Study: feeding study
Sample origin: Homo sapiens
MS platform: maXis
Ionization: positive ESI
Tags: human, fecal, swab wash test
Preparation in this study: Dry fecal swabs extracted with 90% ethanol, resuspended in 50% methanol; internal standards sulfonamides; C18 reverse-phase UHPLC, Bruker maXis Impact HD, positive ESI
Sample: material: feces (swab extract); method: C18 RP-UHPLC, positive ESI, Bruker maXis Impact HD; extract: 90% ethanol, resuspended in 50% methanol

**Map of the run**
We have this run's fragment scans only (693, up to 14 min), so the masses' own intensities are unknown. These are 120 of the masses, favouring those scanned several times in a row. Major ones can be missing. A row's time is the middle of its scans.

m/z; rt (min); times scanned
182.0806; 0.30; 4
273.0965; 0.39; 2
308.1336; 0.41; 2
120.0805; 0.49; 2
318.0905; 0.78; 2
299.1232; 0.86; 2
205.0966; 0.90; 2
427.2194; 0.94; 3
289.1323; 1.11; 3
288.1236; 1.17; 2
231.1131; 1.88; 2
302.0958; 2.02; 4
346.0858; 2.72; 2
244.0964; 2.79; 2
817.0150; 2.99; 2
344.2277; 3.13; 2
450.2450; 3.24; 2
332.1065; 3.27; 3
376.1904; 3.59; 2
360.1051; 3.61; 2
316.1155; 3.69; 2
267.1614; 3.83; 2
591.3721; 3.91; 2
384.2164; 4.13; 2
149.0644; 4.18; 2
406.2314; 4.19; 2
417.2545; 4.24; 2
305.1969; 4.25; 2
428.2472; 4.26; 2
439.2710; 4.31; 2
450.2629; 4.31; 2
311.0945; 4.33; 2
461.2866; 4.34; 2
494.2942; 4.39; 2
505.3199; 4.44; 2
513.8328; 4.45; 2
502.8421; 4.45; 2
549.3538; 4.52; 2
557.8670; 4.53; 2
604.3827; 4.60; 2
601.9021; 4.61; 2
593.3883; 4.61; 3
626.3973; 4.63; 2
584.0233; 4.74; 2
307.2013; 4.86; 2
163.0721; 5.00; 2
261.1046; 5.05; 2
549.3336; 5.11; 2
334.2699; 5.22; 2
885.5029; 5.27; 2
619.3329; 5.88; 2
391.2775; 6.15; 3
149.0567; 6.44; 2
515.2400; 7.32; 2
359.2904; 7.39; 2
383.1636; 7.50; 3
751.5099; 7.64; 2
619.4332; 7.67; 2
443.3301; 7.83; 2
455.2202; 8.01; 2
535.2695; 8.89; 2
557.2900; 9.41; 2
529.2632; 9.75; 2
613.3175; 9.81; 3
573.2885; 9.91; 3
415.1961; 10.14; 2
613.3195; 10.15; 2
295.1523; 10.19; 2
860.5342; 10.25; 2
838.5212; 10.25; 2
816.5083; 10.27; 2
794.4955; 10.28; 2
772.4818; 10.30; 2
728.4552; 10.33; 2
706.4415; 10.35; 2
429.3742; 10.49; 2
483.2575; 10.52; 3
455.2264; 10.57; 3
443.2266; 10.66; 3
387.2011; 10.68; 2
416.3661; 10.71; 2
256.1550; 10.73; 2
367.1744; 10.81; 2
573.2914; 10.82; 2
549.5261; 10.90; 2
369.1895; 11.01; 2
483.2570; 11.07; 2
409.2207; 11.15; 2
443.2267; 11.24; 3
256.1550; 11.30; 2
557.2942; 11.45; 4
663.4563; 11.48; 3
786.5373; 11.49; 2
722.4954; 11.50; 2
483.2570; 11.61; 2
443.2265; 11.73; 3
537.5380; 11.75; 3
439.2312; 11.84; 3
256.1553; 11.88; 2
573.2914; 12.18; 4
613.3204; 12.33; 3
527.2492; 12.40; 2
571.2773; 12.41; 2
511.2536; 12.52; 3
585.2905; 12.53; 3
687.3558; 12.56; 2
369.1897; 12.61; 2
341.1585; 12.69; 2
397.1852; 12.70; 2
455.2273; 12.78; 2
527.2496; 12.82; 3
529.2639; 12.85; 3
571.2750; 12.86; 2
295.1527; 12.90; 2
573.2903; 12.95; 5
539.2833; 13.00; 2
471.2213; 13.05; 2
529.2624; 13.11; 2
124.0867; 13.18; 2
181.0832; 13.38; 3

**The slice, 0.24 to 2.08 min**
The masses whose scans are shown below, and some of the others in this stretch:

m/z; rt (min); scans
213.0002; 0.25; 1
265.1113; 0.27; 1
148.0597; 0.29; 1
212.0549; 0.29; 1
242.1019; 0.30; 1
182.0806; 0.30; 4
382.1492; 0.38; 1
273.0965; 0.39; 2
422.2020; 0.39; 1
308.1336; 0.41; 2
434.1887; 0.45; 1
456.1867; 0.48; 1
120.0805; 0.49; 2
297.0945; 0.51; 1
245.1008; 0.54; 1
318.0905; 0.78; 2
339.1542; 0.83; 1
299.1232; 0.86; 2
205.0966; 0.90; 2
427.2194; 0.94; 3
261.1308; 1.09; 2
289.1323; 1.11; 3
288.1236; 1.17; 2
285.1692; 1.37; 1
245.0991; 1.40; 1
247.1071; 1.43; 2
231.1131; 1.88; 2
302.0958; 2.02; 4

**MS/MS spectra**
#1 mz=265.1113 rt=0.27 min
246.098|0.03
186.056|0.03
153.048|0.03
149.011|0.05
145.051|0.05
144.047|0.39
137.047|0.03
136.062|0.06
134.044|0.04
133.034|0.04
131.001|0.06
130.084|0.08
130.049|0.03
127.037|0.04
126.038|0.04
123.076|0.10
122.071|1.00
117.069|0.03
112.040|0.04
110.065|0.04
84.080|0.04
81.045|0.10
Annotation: Ion formula C12H17N4OS+; adduct and structure open. Class: Diazines.
Annotated peaks:
  144.047: C6H10NOS+
  122.071: C6H8N3+
  81.045: C4H5N2+

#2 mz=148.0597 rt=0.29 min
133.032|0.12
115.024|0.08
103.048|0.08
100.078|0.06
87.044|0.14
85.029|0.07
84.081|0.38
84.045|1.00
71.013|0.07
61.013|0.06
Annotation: C5H9NO4, seen as [M+H]+; assigned to glutamic acid, NC(CCC(=O)O)C(=O)O. Class: Carboxylic acids and derivatives.
Candidates for C5H9NO4 [M+H]+, with the chance of each:
  glutamic acid, NC(CCC(=O)O)C(=O)O 0.94
  something else 0.06
Annotated peaks:
  87.044: C4H7O2+
  85.029: C4H5O2+
  84.045: C4H6NO+
  71.013: C3H3O2+

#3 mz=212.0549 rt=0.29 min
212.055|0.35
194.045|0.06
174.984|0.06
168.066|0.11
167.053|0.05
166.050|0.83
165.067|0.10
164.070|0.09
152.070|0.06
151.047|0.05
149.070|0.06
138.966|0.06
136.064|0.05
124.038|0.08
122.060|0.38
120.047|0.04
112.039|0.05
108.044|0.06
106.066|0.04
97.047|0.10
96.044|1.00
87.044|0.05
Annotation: C9H10NO5+; most likely C9H9NO5 as [M+H]+. No structure assigned.
Candidates for C9H9NO5 [M+H]+, with the chance of each:
  O=C(O)CC(C(=O)O)n1ccc(=O)cc1 (in silico) 0.14
  something else 0.86
Annotated peaks:
  212.055: precursor
  194.045: C9H8NO4+
  168.066: C8H10NO3+
  166.050: C8H8NO3+
  124.038: C6H6NO2+
  122.060: C7H8NO+
  112.039: C5H6NO2+
  108.044: C6H6NO+
  106.066: C7H8N+
  96.044: C5H6NO+
  87.044: C4H7O2+

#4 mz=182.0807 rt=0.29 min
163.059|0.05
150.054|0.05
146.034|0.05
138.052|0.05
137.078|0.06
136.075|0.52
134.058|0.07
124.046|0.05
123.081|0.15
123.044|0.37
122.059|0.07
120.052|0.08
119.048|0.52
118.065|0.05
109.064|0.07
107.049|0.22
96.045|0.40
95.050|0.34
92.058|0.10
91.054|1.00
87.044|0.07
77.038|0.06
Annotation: [M+H]+ of C9H11NO3. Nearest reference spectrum Tyrosine, NC(Cc1ccc(O)cc1)C(=O)O; the fit is partial, so an isomer is as likely. (Carboxylic acids and derivatives).
Annotated peaks:
  136.075: C8H10NO+
  119.048: C8H7O+
  109.064: C7H9O+
  107.049: C7H7O+
  95.050: C6H7O+
  91.054: C7H7+
  77.038: C6H5+

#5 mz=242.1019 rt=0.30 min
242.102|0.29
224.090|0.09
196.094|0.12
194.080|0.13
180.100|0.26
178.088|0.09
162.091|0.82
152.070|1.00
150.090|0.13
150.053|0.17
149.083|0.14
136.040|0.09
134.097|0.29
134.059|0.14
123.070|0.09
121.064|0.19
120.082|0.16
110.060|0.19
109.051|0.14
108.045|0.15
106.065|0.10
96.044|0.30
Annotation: C11H16NO5+; most likely C11H15NO5 as [M+H]+. No structure assigned.
Annotated peaks:
  242.102: precursor
  224.090: C11H14NO4+
  196.094: C10H14NO3+
  194.080: C10H12NO3+
  180.100: C10H14NO2+
  162.091: C10H12NO+
  152.070: C8H10NO2+
  150.090: C9H12NO+
  150.053: C8H8NO2+
  136.040: C7H6NO2+
  134.097: C9H12N+
  134.059: C8H8NO+
  121.064: C8H9O+
  120.082: C8H10N+
  110.060: C6H8NO+
  108.045: C6H6NO+
  106.065: C7H8N+
  96.044: C5H6NO+

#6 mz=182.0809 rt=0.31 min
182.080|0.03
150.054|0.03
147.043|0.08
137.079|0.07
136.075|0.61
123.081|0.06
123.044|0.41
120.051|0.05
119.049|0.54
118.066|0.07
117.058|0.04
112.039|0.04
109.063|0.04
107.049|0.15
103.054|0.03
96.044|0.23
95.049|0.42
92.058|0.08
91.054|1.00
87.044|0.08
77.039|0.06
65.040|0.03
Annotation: C9H11NO3, [M+H]+: Tyrosine or an isomer (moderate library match). NC(Cc1ccc(O)cc1)C(=O)O. (Carboxylic acids and derivatives).
Annotated peaks:
  182.080: precursor
  147.043: C9H7O2+
  136.075: C8H10NO+
  119.049: C8H7O+
  118.066: C8H8N+
  109.063: C7H9O+
  107.049: C7H7O+
  103.054: C8H7+
  95.049: C6H7O+
  91.054: C7H7+
  77.039: C6H5+

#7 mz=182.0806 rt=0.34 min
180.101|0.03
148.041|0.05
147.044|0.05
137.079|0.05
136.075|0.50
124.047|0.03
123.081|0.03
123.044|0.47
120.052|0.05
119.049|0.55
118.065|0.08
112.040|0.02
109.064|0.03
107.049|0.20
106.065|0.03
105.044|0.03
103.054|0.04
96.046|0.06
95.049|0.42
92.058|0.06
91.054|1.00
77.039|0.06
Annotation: [M+H]+ of Tyrosine (C9H11NO3); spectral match. NC(Cc1ccc(O)cc1)C(=O)O A positional isomer or stereoisomer could give the same spectrum. Belongs to Carboxylic acids and derivatives.
Annotated peaks:
  147.044: C9H7O2+
  136.075: C8H10NO+ tyrosine immonium
  119.049: C8H7O+
  118.065: C8H8N+
  109.064: C7H9O+ (piece *Cc1ccc(O)cc1)
  107.049: C7H7O+ hydroxybenzyl
  103.054: C8H7+
  95.049: C6H7O+ (piece *c1ccc(O)cc1)
  91.054: C7H7+ benzyl/tropylium
  77.039: C6H5+ phenyl

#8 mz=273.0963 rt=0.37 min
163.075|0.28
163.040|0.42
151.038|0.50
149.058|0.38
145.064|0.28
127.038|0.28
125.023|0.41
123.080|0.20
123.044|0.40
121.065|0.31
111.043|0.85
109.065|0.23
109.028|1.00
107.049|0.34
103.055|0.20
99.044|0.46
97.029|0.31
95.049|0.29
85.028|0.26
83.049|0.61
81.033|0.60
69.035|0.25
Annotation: Mass differences fit C6H10O4 to 127.038, C6H10O5 to 111.043. By mass alone: 69.035 C4H5O+. Formula: undetermined. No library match.

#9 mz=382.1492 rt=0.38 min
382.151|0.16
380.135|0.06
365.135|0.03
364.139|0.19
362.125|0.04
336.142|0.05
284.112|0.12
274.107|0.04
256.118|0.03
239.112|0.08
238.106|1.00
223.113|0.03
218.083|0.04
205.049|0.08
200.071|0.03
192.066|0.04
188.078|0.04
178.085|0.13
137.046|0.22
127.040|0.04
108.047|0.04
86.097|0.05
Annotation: Mass differences fit H2O to 364.139. Ranked ion formulas (unconfirmed): C18H24NO8+ 0.90. Top candidate: [M+H]+ of C18H23NO8. Assuming C18H24NO8+: fragments: 364.139 C18H22NO7+, 336.142 C17H22NO6+, 284.112 C13H18NO6+, 238.106 C12H16NO4+, 205.049 C11H9O4+, 178.085 C10H12NO2+, 86.097 C5H12N+. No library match.

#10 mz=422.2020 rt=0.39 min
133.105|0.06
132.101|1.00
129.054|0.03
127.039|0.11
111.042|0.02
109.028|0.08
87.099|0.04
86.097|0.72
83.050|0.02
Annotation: By mass alone: 86.097 C5H12N+. Commonly read as 86.097 (leucine or isoleucine immonium), though other structures fit. Ranked ion formulas (unconfirmed): C22H32NO5S+ 0.12. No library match.

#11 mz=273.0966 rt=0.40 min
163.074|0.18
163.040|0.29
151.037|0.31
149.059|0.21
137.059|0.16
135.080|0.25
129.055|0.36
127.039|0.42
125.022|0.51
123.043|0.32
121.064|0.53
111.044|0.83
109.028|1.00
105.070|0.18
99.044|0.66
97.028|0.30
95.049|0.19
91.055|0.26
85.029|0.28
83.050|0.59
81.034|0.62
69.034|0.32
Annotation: Ion formula C12H17O7+; adduct and structure open.
Annotated peaks:
  163.074: C10H11O2+
  151.037: C8H7O3+
  149.059: C9H9O2+
  135.080: C9H11O+
  129.055: C6H9O3+
  127.039: C6H7O3+
  125.022: C6H5O3+
  121.064: C8H9O+
  111.044: C6H7O2+
  109.028: C6H5O2+
  105.070: C8H9+
  99.044: C5H7O2+
  97.028: C5H5O2+
  95.049: C6H7O+
  91.055: C7H7+
  85.029: C4H5O2+
  83.050: C5H7O+
  81.034: C5H5O+
  69.034: C4H5O+

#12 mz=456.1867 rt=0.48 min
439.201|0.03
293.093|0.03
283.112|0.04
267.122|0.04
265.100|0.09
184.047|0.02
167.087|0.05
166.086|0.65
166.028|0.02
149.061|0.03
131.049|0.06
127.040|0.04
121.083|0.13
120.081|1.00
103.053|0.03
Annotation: C21H30NO10+; most likely C21H29NO10 as [M+H]+. No structure assigned. Class: Carboxylic acids and derivatives.
Annotated peaks:
  166.086: C9H12NO2+
  131.049: C9H7O+
  120.081: C8H10N+

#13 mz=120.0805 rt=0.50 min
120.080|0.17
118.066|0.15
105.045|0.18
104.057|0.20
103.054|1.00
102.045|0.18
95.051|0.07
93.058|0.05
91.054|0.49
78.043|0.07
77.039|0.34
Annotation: Ion formula C8H10N+; adduct and structure open.
Annotated peaks:
  120.080: precursor
  103.054: C8H7+
  91.054: C7H7+
  77.039: C6H5+

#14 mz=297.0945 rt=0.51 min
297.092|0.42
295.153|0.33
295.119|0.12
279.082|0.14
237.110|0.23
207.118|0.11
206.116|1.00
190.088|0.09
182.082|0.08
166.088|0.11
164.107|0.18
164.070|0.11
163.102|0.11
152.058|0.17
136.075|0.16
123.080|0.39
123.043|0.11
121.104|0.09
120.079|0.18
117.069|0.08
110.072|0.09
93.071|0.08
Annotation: Ion formula probably C10H21N2O4S2+. A better scan would help confirm this.

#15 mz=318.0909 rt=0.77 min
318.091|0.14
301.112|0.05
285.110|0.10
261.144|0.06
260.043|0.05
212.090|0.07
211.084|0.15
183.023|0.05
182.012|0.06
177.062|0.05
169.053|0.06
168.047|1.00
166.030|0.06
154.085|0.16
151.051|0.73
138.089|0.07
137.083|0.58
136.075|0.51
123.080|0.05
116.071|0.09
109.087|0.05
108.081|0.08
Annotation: Ranked ion formulas (unconfirmed): C15H16N3O3S+ 0.74. Top candidate: [M+H]+ of C15H15N3O3S. Assuming C15H16N3O3S+: fragments: 211.084 C13H11N2O+, 183.023 C7H7N2O2S+, 168.047 C8H10NOS+, 166.030 C8H8NOS+, 154.085 C8H12NO2+, 151.051 C7H7N2O2+, 136.075 C8H10NO+, 116.071 C5H10NO2+, 108.081 C7H10N+. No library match.

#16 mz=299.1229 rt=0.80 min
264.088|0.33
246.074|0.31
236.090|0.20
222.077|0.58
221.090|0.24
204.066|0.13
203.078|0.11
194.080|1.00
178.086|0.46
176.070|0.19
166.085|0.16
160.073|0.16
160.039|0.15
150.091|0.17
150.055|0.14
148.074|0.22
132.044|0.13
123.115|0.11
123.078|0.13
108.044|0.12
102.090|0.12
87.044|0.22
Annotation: Ion formula probably C13H19N2O6+.
Annotated peaks:
  264.088: C13H14NO5+
  246.074: C13H12NO4+
  236.090: C12H14NO4+
  222.077: C11H12NO4+
  221.090: C11H13N2O3+
  204.066: C11H10NO3+
  194.080: C10H12NO3+
  178.086: C10H12NO2+
  176.070: C10H10NO2+
  166.085: C9H12NO2+
  160.039: C9H6NO2+
  150.091: C9H12NO+
  150.055: C8H8NO2+
  148.074: C9H10NO+
  132.044: C8H6NO+
  123.115: C9H15+
  108.044: C6H6NO+
  102.090: C5H12NO+
  87.044: C4H7O2+

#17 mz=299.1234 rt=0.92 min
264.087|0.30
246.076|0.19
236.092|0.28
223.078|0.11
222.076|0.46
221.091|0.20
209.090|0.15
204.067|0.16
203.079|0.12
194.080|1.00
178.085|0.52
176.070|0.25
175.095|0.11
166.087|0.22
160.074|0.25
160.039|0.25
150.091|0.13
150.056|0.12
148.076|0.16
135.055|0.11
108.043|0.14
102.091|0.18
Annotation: Ion formula probably C13H19N2O6+.
Annotated peaks:
  264.087: C13H14NO5+
  246.076: C13H12NO4+
  236.092: C12H14NO4+
  222.076: C11H12NO4+
  221.091: C11H13N2O3+
  204.067: C11H10NO3+
  203.079: C11H11N2O2+
  194.080: C10H12NO3+
  178.085: C10H12NO2+
  176.070: C10H10NO2+
  175.095: C8H15O4+
  166.087: C9H12NO2+
  160.074: C10H10NO+
  160.039: C9H6NO2+
  150.091: C9H12NO+
  148.076: C9H10NO+
  135.055: C7H7N2O+
  108.043: C6H6NO+
  102.091: C5H12NO+

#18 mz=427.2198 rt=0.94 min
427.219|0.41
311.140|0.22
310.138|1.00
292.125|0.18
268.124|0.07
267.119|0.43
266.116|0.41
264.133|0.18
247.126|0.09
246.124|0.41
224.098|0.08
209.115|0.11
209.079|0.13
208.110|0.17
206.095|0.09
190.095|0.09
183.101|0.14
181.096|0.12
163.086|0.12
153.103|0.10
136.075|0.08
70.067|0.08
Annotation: By mass alone: 153.103 C8H13N2O+, 70.067 C4H8N+. Formula: undetermined. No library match.

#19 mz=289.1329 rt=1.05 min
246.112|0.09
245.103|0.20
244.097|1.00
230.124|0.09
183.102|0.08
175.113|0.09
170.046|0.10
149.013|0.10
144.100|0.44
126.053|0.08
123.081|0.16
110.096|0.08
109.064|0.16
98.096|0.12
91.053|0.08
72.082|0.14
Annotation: By mass alone: 110.096 C7H12N+, 98.096 C6H12N+. Formula: undetermined. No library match.

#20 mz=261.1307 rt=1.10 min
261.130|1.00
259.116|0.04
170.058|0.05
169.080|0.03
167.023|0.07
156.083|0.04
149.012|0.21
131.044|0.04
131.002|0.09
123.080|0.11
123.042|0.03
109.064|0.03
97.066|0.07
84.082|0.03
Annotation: By mass alone: 97.066 C6H9O+, 84.082 C5H10N+. Commonly read as 84.082 (lysine or pipecolate immonium), though other structures fit. Formula: undetermined. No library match.

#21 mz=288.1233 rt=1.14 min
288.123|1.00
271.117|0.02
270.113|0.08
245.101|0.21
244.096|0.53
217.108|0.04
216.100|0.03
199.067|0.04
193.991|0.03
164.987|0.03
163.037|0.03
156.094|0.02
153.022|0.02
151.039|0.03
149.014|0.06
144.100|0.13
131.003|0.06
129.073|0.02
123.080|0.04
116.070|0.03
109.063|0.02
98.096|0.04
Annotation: Ion formula probably C16H18NO4+.
Annotated peaks:
  288.123: precursor
  270.113: C16H16NO3+
  244.096: C14H14NO3+
  216.100: C13H14NO2+
  163.037: C9H7O3+
  151.039: C8H7O3+
  116.070: C5H10NO2+
  109.063: C7H9O+
  98.096: C6H12N+

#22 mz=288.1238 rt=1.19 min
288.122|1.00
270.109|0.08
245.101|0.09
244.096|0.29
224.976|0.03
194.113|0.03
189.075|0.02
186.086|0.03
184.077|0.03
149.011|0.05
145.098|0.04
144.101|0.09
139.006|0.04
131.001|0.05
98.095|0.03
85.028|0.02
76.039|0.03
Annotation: Ion formula probably C16H18NO4+.
Annotated peaks:
  288.122: precursor
  270.109: C16H16NO3+
  244.096: C14H14NO3+
  98.095: C6H12N+
  85.028: C4H5O2+
  76.039: C2H6NO2+

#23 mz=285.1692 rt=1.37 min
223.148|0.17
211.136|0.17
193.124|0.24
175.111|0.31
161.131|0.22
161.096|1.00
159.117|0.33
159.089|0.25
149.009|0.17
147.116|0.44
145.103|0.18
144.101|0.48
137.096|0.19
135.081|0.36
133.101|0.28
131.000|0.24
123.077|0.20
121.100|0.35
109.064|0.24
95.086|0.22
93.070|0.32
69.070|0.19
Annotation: By mass alone: 133.101 C10H13+, 95.086 C7H11+, 93.070 C7H9+, 69.070 C5H9+. Formula: undetermined. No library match.

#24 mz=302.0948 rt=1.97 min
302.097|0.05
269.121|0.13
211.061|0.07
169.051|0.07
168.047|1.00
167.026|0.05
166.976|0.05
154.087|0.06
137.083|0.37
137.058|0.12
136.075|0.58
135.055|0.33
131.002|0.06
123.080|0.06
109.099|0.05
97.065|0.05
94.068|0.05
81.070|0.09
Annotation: Tentatively Cc1c[nH]c(CSc2nc3ccc(O)cc3[nH]2)c(C)c1=O (C15H15N3O2S, [M+H]+). Class: Benzimidazoles.
Candidates for C15H15N3O2S [M+H]+, with the chance of each:
  Cc1c[nH]c(CSc2nc3ccc(O)cc3[nH]2)c(C)c1=O 0.55
  COc1ccnc(CSc2nc3c(O)cccc3[nH]2)c1C (in silico) 0.04
  something else 0.41
Annotated peaks:
  302.097: precursor
  168.047: C8H10NOS+
  167.026: C7H7N2OS+
  154.087: C8H12NO2+
  136.075: C8H10NO+
  135.055: C7H7N2O+
  97.065: C6H9O+
  81.070: C6H9+

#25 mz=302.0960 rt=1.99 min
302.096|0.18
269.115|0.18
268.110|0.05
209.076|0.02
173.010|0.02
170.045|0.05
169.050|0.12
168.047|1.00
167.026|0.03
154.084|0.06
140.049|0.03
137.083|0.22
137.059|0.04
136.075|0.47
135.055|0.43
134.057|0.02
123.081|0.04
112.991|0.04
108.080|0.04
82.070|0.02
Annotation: Tentatively Cc1c[nH]c(CSc2nc3ccc(O)cc3[nH]2)c(C)c1=O (C15H15N3O2S, [M+H]+). Class: Benzimidazoles.
Candidates for C15H15N3O2S [M+H]+, with the chance of each:
  Cc1c[nH]c(CSc2nc3ccc(O)cc3[nH]2)c(C)c1=O 0.57
  COc1ccnc(CSc2nc3c(O)cccc3[nH]2)c1C (in silico) 0.04
  something else 0.39
Annotated peaks:
  302.096: precursor
  168.047: C8H10NOS+
  154.084: C8H12NO2+
  136.075: C8H10NO+
  135.055: C7H7N2O+
  108.080: C7H10N+

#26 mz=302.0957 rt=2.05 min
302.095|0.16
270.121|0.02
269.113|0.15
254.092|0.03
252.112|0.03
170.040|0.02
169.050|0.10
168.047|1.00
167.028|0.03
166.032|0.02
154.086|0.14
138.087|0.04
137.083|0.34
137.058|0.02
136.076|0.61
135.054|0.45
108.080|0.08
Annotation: Tentatively Cc1c[nH]c(CSc2nc3ccc(O)cc3[nH]2)c(C)c1=O (C15H15N3O2S, [M+H]+). Class: Benzimidazoles.
Candidates for C15H15N3O2S [M+H]+, with the chance of each:
  Cc1c[nH]c(CSc2nc3ccc(O)cc3[nH]2)c(C)c1=O 0.57
  COc1ccnc(CSc2nc3c(O)cccc3[nH]2)c1C (in silico) 0.04
  something else 0.39
Annotated peaks:
  302.095: precursor
  168.047: C8H10NOS+
  154.086: C8H12NO2+
  136.076: C8H10NO+
  135.054: C7H7N2O+
  108.080: C7H10N+

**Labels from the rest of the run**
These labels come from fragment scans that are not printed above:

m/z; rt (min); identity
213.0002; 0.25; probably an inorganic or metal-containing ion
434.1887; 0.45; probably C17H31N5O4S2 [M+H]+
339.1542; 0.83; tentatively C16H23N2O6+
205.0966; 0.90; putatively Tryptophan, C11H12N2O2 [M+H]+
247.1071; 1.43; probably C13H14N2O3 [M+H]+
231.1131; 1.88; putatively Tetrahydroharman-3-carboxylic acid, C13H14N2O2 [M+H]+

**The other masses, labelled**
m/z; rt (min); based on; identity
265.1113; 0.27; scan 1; C12H17N4OS+
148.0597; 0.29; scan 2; glutamic acid, C5H9NO4 [M+H]+
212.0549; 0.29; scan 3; probably C9H9NO5 [M+H]+
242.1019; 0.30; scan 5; probably C11H15NO5 [M+H]+
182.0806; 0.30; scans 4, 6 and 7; putatively Tyrosine, C9H11NO3 [M+H]+
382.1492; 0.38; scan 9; unknown
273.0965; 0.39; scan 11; C12H17O7+
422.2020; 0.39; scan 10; unknown
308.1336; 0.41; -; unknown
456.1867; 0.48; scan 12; probably C21H29NO10 [M+H]+
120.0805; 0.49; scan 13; C8H10N+
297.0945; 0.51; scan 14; tentatively C10H21N2O4S2+
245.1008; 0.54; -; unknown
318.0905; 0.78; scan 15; unknown
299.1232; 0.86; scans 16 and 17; tentatively C13H19N2O6+
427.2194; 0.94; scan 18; unknown
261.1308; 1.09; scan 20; unknown
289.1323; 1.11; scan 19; unknown
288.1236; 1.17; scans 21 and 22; tentatively C16H18NO4+
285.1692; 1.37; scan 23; unknown
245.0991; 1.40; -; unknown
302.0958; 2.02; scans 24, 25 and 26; tentatively Cc1c[nH]c(CSc2nc3ccc(O)cc3[nH]2)c(C)c1=O, C15H15N3O2S [M+H]+